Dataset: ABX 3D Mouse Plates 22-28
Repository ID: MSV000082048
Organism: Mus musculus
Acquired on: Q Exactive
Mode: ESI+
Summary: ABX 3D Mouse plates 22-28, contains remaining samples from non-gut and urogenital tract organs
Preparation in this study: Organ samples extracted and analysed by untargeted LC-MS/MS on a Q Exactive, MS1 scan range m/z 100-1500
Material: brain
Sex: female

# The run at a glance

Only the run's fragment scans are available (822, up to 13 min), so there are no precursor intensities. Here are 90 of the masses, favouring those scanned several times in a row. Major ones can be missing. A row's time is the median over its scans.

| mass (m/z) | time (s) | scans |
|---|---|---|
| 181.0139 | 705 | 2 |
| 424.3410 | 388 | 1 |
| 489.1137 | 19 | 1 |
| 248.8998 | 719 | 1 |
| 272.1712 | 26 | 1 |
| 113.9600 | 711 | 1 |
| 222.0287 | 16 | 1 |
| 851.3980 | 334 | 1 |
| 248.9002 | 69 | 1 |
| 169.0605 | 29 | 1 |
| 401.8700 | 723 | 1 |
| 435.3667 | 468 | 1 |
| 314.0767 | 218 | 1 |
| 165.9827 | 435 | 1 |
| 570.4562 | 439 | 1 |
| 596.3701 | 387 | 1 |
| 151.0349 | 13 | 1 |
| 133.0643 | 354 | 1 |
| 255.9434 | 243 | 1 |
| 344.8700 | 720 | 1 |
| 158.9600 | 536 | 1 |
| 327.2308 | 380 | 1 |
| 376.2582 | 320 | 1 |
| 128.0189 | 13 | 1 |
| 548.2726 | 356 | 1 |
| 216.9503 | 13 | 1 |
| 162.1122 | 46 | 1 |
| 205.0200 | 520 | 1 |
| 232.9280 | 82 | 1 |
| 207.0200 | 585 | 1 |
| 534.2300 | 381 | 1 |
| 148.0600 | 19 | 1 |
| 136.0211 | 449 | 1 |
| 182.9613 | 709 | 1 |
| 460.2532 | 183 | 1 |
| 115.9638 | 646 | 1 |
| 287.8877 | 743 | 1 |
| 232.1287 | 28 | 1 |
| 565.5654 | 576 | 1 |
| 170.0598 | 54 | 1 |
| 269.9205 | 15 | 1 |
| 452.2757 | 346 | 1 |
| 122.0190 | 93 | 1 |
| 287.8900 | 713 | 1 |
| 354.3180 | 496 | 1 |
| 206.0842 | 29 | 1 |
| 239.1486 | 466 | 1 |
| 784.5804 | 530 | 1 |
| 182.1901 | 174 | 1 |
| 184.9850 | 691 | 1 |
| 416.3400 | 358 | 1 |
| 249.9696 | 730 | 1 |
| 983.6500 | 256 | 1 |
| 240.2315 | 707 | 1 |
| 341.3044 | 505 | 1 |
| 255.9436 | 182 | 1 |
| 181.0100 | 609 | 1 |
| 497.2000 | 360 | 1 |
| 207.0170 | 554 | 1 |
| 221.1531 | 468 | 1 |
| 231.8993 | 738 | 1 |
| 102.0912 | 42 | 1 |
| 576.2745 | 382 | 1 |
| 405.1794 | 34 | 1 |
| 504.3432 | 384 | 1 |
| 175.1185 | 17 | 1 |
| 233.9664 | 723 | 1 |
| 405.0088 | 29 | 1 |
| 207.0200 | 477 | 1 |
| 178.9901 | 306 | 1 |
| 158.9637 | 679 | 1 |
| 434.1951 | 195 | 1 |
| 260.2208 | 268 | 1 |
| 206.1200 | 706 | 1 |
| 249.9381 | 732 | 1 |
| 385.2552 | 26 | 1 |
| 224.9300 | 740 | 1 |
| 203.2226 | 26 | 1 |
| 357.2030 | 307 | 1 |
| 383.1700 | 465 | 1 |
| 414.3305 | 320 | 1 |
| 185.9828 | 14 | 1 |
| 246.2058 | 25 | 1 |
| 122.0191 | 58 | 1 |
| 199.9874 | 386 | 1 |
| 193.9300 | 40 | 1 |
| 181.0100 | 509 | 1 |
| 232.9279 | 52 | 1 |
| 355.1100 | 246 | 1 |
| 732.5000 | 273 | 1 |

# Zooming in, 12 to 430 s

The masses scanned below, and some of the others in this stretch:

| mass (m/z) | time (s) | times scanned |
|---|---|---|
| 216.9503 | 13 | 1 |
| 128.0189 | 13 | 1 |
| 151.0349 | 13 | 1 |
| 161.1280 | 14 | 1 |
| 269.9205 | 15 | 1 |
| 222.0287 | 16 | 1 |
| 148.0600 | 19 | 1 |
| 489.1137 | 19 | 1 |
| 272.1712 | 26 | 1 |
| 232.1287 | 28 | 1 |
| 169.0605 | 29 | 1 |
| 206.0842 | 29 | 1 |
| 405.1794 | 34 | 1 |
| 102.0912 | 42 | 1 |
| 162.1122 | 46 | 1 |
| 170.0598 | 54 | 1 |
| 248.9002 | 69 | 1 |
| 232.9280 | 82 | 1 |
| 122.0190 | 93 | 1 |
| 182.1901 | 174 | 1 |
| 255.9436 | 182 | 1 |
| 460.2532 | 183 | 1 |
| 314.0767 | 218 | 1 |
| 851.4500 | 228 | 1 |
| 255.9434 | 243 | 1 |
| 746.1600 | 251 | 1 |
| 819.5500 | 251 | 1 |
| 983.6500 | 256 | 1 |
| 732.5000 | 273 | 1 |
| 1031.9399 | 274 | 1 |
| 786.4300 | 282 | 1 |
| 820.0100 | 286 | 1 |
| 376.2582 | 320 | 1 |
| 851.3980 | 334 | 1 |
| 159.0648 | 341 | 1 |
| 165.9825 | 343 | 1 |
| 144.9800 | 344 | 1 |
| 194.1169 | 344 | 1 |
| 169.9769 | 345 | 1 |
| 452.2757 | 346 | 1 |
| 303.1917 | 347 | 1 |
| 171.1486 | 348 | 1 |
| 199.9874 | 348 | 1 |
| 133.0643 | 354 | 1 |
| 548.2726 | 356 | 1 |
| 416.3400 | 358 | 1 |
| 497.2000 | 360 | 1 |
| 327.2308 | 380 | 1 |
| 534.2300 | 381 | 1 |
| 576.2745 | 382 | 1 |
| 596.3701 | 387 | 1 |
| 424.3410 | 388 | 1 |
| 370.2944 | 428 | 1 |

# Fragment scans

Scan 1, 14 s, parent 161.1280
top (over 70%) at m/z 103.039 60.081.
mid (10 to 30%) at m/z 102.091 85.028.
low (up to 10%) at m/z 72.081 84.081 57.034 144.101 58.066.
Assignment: Best ion formula, uncertain: C7H17N2O2+.
Fragment ions: 60.081 C3H10N+ (C4H7NO2 lost) | 85.028 C4H5O2+ | 102.091 C5H12NO+ (C2H5NO lost)

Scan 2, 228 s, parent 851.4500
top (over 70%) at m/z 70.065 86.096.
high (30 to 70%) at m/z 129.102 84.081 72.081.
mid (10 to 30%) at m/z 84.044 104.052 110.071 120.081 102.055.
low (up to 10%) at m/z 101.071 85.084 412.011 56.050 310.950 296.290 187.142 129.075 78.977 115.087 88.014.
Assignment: By mass alone: 129.102 C6H13N2O+, 120.081 C8H10N+, 115.087 C5H11N2O+, 110.071 C5H8N3+, 102.055 C4H8NO2+, 101.071 C4H9N2O+, 86.096 C5H12N+, 84.081 C5H10N+, 84.044 C4H6NO+, 72.081 C4H10N+, 70.065 C4H8N+, 56.050 C3H6N+. Possible markers: 110.071 (histidine immonium), 86.096 (leucine or isoleucine immonium), 84.081 (lysine or pipecolate immonium). No confident formula. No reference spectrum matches.

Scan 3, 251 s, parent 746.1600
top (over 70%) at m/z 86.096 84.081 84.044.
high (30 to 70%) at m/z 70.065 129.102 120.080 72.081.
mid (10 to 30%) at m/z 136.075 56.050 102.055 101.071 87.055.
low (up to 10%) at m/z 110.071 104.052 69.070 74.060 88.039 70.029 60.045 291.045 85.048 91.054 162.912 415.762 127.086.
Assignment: By mass alone: 136.075 C8H10NO+, 129.102 C6H13N2O+, 120.080 C8H10N+, 110.071 C5H8N3+, 102.055 C4H8NO2+, 101.071 C4H9N2O+, 87.055 C3H7N2O+, 86.096 C5H12N+, 84.081 C5H10N+, 84.044 C4H6NO+, 72.081 C4H10N+, 70.065 C4H8N+, 69.070 C5H9+, 56.050 C3H6N+. Possible markers: 136.075 (tyrosine immonium), 120.080 (phenylalanine immonium), 86.096 (leucine or isoleucine immonium). No confident formula. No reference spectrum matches.

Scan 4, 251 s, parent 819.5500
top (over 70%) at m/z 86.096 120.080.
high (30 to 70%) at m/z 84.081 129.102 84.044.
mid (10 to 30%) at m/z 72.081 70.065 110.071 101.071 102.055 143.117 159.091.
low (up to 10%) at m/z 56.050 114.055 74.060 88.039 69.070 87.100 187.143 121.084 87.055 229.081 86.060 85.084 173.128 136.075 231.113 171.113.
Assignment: By mass alone: 159.091 C10H11N2+, 143.117 C7H15N2O+, 129.102 C6H13N2O+, 120.080 C8H10N+, 114.055 C5H8NO2+, 110.071 C5H8N3+, 102.055 C4H8NO2+, 101.071 C4H9N2O+, 88.039 C3H6NO2+, 87.055 C3H7N2O+, 86.096 C5H12N+, 86.060 C4H8NO+, 84.081 C5H10N+, 84.044 C4H6NO+, 74.060 C3H8NO+, 72.081 C4H10N+, 70.065 C4H8N+, 69.070 C5H9+, 56.050 C3H6N+. Possible markers: 120.080 (phenylalanine immonium), 110.071 (histidine immonium), 86.096 (leucine or isoleucine immonium). No confident formula. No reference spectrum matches.

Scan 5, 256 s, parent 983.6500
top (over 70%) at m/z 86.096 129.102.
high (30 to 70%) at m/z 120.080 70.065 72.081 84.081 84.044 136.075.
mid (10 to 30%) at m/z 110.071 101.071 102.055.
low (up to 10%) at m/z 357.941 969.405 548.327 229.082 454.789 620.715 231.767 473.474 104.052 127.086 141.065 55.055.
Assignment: By mass alone: 141.065 C6H9N2O2+, 136.075 C8H10NO+, 129.102 C6H13N2O+, 127.086 C6H11N2O+, 120.080 C8H10N+, 110.071 C5H8N3+, 102.055 C4H8NO2+, 101.071 C4H9N2O+, 86.096 C5H12N+, 84.081 C5H10N+, 84.044 C4H6NO+, 72.081 C4H10N+, 70.065 C4H8N+. Possible markers: 136.075 (tyrosine immonium), 120.080 (phenylalanine immonium), 86.096 (leucine or isoleucine immonium). No confident formula. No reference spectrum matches.

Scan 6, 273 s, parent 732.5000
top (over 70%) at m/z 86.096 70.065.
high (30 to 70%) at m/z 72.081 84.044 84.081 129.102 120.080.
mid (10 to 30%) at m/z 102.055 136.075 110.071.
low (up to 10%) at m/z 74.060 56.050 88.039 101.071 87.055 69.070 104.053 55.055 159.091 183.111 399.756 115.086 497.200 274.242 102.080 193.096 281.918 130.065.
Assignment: Best ion formula, uncertain: C38H66N7O7+.
Fragment ions: 56.050 C3H6N+ | 69.070 C5H9+ | 70.065 C4H8N+ | 72.081 C4H10N+ | 74.060 C3H8NO+ | 84.044 C4H6NO+ | 84.081 C5H10N+ | 86.096 C5H12N+ | 87.055 C3H7N2O+ | 88.039 C3H6NO2+ | 101.071 C4H9N2O+ | 102.055 C4H8NO2+ | 110.071 C5H8N3+ | 120.080 C8H10N+ | 129.102 C6H13N2O+ | 136.075 C8H10NO+

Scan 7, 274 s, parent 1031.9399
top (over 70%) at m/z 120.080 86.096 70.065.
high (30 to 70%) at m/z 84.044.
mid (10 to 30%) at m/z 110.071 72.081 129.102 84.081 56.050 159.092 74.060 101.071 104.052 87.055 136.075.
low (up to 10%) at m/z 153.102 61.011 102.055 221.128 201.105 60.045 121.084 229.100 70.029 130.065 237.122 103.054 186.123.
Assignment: By mass alone: 159.092 C10H11N2+, 153.102 C8H13N2O+, 136.075 C8H10NO+, 129.102 C6H13N2O+, 120.080 C8H10N+, 110.071 C5H8N3+, 102.055 C4H8NO2+, 101.071 C4H9N2O+, 87.055 C3H7N2O+, 86.096 C5H12N+, 84.081 C5H10N+, 84.044 C4H6NO+, 74.060 C3H8NO+, 72.081 C4H10N+, 70.065 C4H8N+, 70.029 C3H4NO+, 60.045 C2H6NO+, 56.050 C3H6N+. Possible markers: 159.092 (tryptophan immonium), 120.080 (phenylalanine immonium), 110.071 (histidine immonium). No confident formula. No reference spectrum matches.

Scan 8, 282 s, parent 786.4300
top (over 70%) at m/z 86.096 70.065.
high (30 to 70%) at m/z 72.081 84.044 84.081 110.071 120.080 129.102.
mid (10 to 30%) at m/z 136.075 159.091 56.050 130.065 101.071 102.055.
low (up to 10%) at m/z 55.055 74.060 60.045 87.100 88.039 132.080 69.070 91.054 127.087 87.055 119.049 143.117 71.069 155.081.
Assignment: By mass alone: 159.091 C10H11N2+, 136.075 C8H10NO+, 132.080 C9H10N+, 130.065 C9H8N+, 129.102 C6H13N2O+, 120.080 C8H10N+, 110.071 C5H8N3+, 102.055 C4H8NO2+, 101.071 C4H9N2O+, 88.039 C3H6NO2+, 86.096 C5H12N+, 84.081 C5H10N+, 84.044 C4H6NO+, 74.060 C3H8NO+, 72.081 C4H10N+, 70.065 C4H8N+, 69.070 C5H9+, 60.045 C2H6NO+, 56.050 C3H6N+, 55.055 C4H7+. Possible markers: 159.091 (tryptophan immonium), 136.075 (tyrosine immonium), 120.080 (phenylalanine immonium). No confident formula. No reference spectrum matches.

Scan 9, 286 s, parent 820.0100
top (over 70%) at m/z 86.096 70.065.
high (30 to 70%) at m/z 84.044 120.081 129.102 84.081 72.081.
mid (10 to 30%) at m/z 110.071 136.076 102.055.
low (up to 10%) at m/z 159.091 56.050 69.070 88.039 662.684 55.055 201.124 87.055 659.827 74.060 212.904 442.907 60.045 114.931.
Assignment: By mass alone: 159.091 C10H11N2+, 136.076 C8H10NO+, 129.102 C6H13N2O+, 120.081 C8H10N+, 110.071 C5H8N3+, 102.055 C4H8NO2+, 88.039 C3H6NO2+, 87.055 C3H7N2O+, 86.096 C5H12N+, 84.081 C5H10N+, 84.044 C4H6NO+, 74.060 C3H8NO+, 72.081 C4H10N+, 70.065 C4H8N+, 69.070 C5H9+, 56.050 C3H6N+, 55.055 C4H7+. Possible markers: 136.076 (tyrosine immonium), 120.081 (phenylalanine immonium), 110.071 (histidine immonium). No confident formula. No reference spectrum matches.

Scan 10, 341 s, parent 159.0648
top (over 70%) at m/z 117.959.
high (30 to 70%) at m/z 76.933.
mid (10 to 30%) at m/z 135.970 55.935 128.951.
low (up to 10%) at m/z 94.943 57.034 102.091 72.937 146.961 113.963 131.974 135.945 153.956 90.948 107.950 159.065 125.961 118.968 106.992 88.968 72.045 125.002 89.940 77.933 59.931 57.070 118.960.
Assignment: Likely formula C7H10O4 ([M+H]+, ion C7H11O4+). Much of the strong signal is not assigned to this ion.

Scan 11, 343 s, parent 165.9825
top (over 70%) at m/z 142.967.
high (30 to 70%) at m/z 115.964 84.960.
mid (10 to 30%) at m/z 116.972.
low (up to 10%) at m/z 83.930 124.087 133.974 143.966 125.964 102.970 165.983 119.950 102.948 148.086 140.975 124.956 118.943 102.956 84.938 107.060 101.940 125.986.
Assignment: Likely inorganic or metal-containing ion.

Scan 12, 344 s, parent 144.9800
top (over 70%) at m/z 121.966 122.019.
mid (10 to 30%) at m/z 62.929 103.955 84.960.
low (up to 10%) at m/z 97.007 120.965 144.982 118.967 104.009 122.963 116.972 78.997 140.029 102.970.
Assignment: Likely inorganic or metal-containing ion.

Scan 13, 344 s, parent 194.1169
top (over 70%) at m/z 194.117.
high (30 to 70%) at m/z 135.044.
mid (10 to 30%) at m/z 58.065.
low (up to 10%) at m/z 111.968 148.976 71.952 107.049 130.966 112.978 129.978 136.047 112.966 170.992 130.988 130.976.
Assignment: Ion formula C11H16NO2+; adduct and structure open. This scan alone may not settle the call.
Possible structures for C11H16NO2 [M]+ (probability): (4-carboxyphenyl)methyl-trimethylazanium, C[N+](C)(C)Cc1ccc(C(=O)O)cc1, p=34% | other, p=66%
Fragment ions: 58.065 C3H8N+ (C8H8O2 lost) | 107.049 C7H7O+ (C4H9NO lost) | 135.044 C8H7O2+ (C3H9N lost) | 194.117 C11H16NO2+ precursor

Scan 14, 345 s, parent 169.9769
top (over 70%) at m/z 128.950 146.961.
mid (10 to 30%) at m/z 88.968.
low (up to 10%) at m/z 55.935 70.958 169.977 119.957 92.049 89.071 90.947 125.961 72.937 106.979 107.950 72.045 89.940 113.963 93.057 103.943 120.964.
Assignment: Likely inorganic or metal-containing ion.

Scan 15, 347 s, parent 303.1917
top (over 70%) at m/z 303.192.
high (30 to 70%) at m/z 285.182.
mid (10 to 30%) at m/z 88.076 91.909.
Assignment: Tentatively the lipid FA 17:3;O (C17H28O3, [M+Na]+). This scan alone may not settle the call.
Fragment ions: 285.182 C17H26NaO2+ (H2O lost) | 303.192 C17H28NaO3+ precursor

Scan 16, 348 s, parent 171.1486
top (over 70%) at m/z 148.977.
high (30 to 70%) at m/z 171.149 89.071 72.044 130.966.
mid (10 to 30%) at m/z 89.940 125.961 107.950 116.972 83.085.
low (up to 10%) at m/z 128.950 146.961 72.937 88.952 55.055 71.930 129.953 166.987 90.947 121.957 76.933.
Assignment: Best ion formula, uncertain: C9H19N2O+. Much of the strong signal is not assigned to this ion.

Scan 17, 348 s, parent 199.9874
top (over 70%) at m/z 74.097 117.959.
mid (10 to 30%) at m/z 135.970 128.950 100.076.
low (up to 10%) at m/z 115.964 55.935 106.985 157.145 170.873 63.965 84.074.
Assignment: Likely inorganic or metal-containing ion.

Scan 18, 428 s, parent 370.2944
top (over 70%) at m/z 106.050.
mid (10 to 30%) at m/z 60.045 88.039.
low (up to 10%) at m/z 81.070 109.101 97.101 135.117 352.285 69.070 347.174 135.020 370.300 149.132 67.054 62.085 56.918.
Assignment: Ion formula C21H40NO4+; adduct and structure open. Class: Carboxylic acids and derivatives.
Fragment ions: 60.045 C2H6NO+ | 88.039 C3H6NO2+ | 106.050 C3H8NO3+

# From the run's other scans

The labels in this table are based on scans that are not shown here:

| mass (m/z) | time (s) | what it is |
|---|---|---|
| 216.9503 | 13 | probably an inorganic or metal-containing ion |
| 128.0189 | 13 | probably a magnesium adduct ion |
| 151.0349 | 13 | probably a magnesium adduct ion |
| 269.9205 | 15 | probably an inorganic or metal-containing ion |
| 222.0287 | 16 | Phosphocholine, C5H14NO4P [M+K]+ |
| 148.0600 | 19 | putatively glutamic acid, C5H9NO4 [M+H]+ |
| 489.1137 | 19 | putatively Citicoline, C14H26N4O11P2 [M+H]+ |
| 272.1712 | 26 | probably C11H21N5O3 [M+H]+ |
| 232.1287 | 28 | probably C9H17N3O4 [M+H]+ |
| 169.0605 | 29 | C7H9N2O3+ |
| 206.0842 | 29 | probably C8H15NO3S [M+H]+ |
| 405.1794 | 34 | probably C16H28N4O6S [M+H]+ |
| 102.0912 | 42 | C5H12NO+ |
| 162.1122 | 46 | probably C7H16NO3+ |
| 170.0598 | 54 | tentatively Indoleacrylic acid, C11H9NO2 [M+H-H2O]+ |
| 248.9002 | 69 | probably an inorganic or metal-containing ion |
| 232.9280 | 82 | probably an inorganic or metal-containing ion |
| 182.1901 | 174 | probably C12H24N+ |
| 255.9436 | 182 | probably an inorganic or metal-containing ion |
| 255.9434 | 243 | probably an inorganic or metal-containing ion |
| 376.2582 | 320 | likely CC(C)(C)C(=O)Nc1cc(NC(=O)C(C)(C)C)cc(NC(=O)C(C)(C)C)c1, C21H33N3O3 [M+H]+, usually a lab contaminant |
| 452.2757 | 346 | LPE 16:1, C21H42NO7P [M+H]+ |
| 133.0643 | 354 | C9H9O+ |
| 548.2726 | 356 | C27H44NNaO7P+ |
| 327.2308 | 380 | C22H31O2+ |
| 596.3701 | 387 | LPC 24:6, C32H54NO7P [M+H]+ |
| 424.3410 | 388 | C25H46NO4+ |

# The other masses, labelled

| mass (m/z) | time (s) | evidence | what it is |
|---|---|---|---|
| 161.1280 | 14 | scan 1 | tentatively C7H17N2O2+ |
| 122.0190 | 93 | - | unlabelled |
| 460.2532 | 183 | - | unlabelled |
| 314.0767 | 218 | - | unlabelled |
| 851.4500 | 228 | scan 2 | unlabelled |
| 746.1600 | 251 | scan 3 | unlabelled |
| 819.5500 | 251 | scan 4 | unlabelled |
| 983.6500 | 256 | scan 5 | unlabelled |
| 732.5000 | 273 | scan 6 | tentatively C38H66N7O7+ |
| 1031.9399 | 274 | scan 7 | unlabelled |
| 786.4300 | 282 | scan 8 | unlabelled |
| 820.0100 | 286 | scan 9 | unlabelled |
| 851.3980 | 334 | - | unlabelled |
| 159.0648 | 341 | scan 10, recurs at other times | probably C7H10O4 [M+H]+ (the spectrum may be mixed) (perhaps background, or a peak's tail) |
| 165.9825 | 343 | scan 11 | probably an inorganic or metal-containing ion |
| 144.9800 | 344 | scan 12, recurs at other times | probably an inorganic or metal-containing ion (perhaps background, or a peak's tail) |
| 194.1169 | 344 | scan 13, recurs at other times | probably C11H16NO2+ (perhaps background, or a peak's tail) |
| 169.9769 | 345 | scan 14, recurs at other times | probably an inorganic or metal-containing ion (perhaps background, or a peak's tail) |
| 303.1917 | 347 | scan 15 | tentatively FA 17:3;O, C17H28O3 [M+Na]+ |
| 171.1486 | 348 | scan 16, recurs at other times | tentatively C9H19N2O+ (the spectrum may be mixed) (perhaps background, or a peak's tail) |
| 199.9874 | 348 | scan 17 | probably an inorganic or metal-containing ion |
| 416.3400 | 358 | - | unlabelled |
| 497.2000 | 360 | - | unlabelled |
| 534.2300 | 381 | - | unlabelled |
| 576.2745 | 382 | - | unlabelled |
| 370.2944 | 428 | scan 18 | C21H40NO4+ |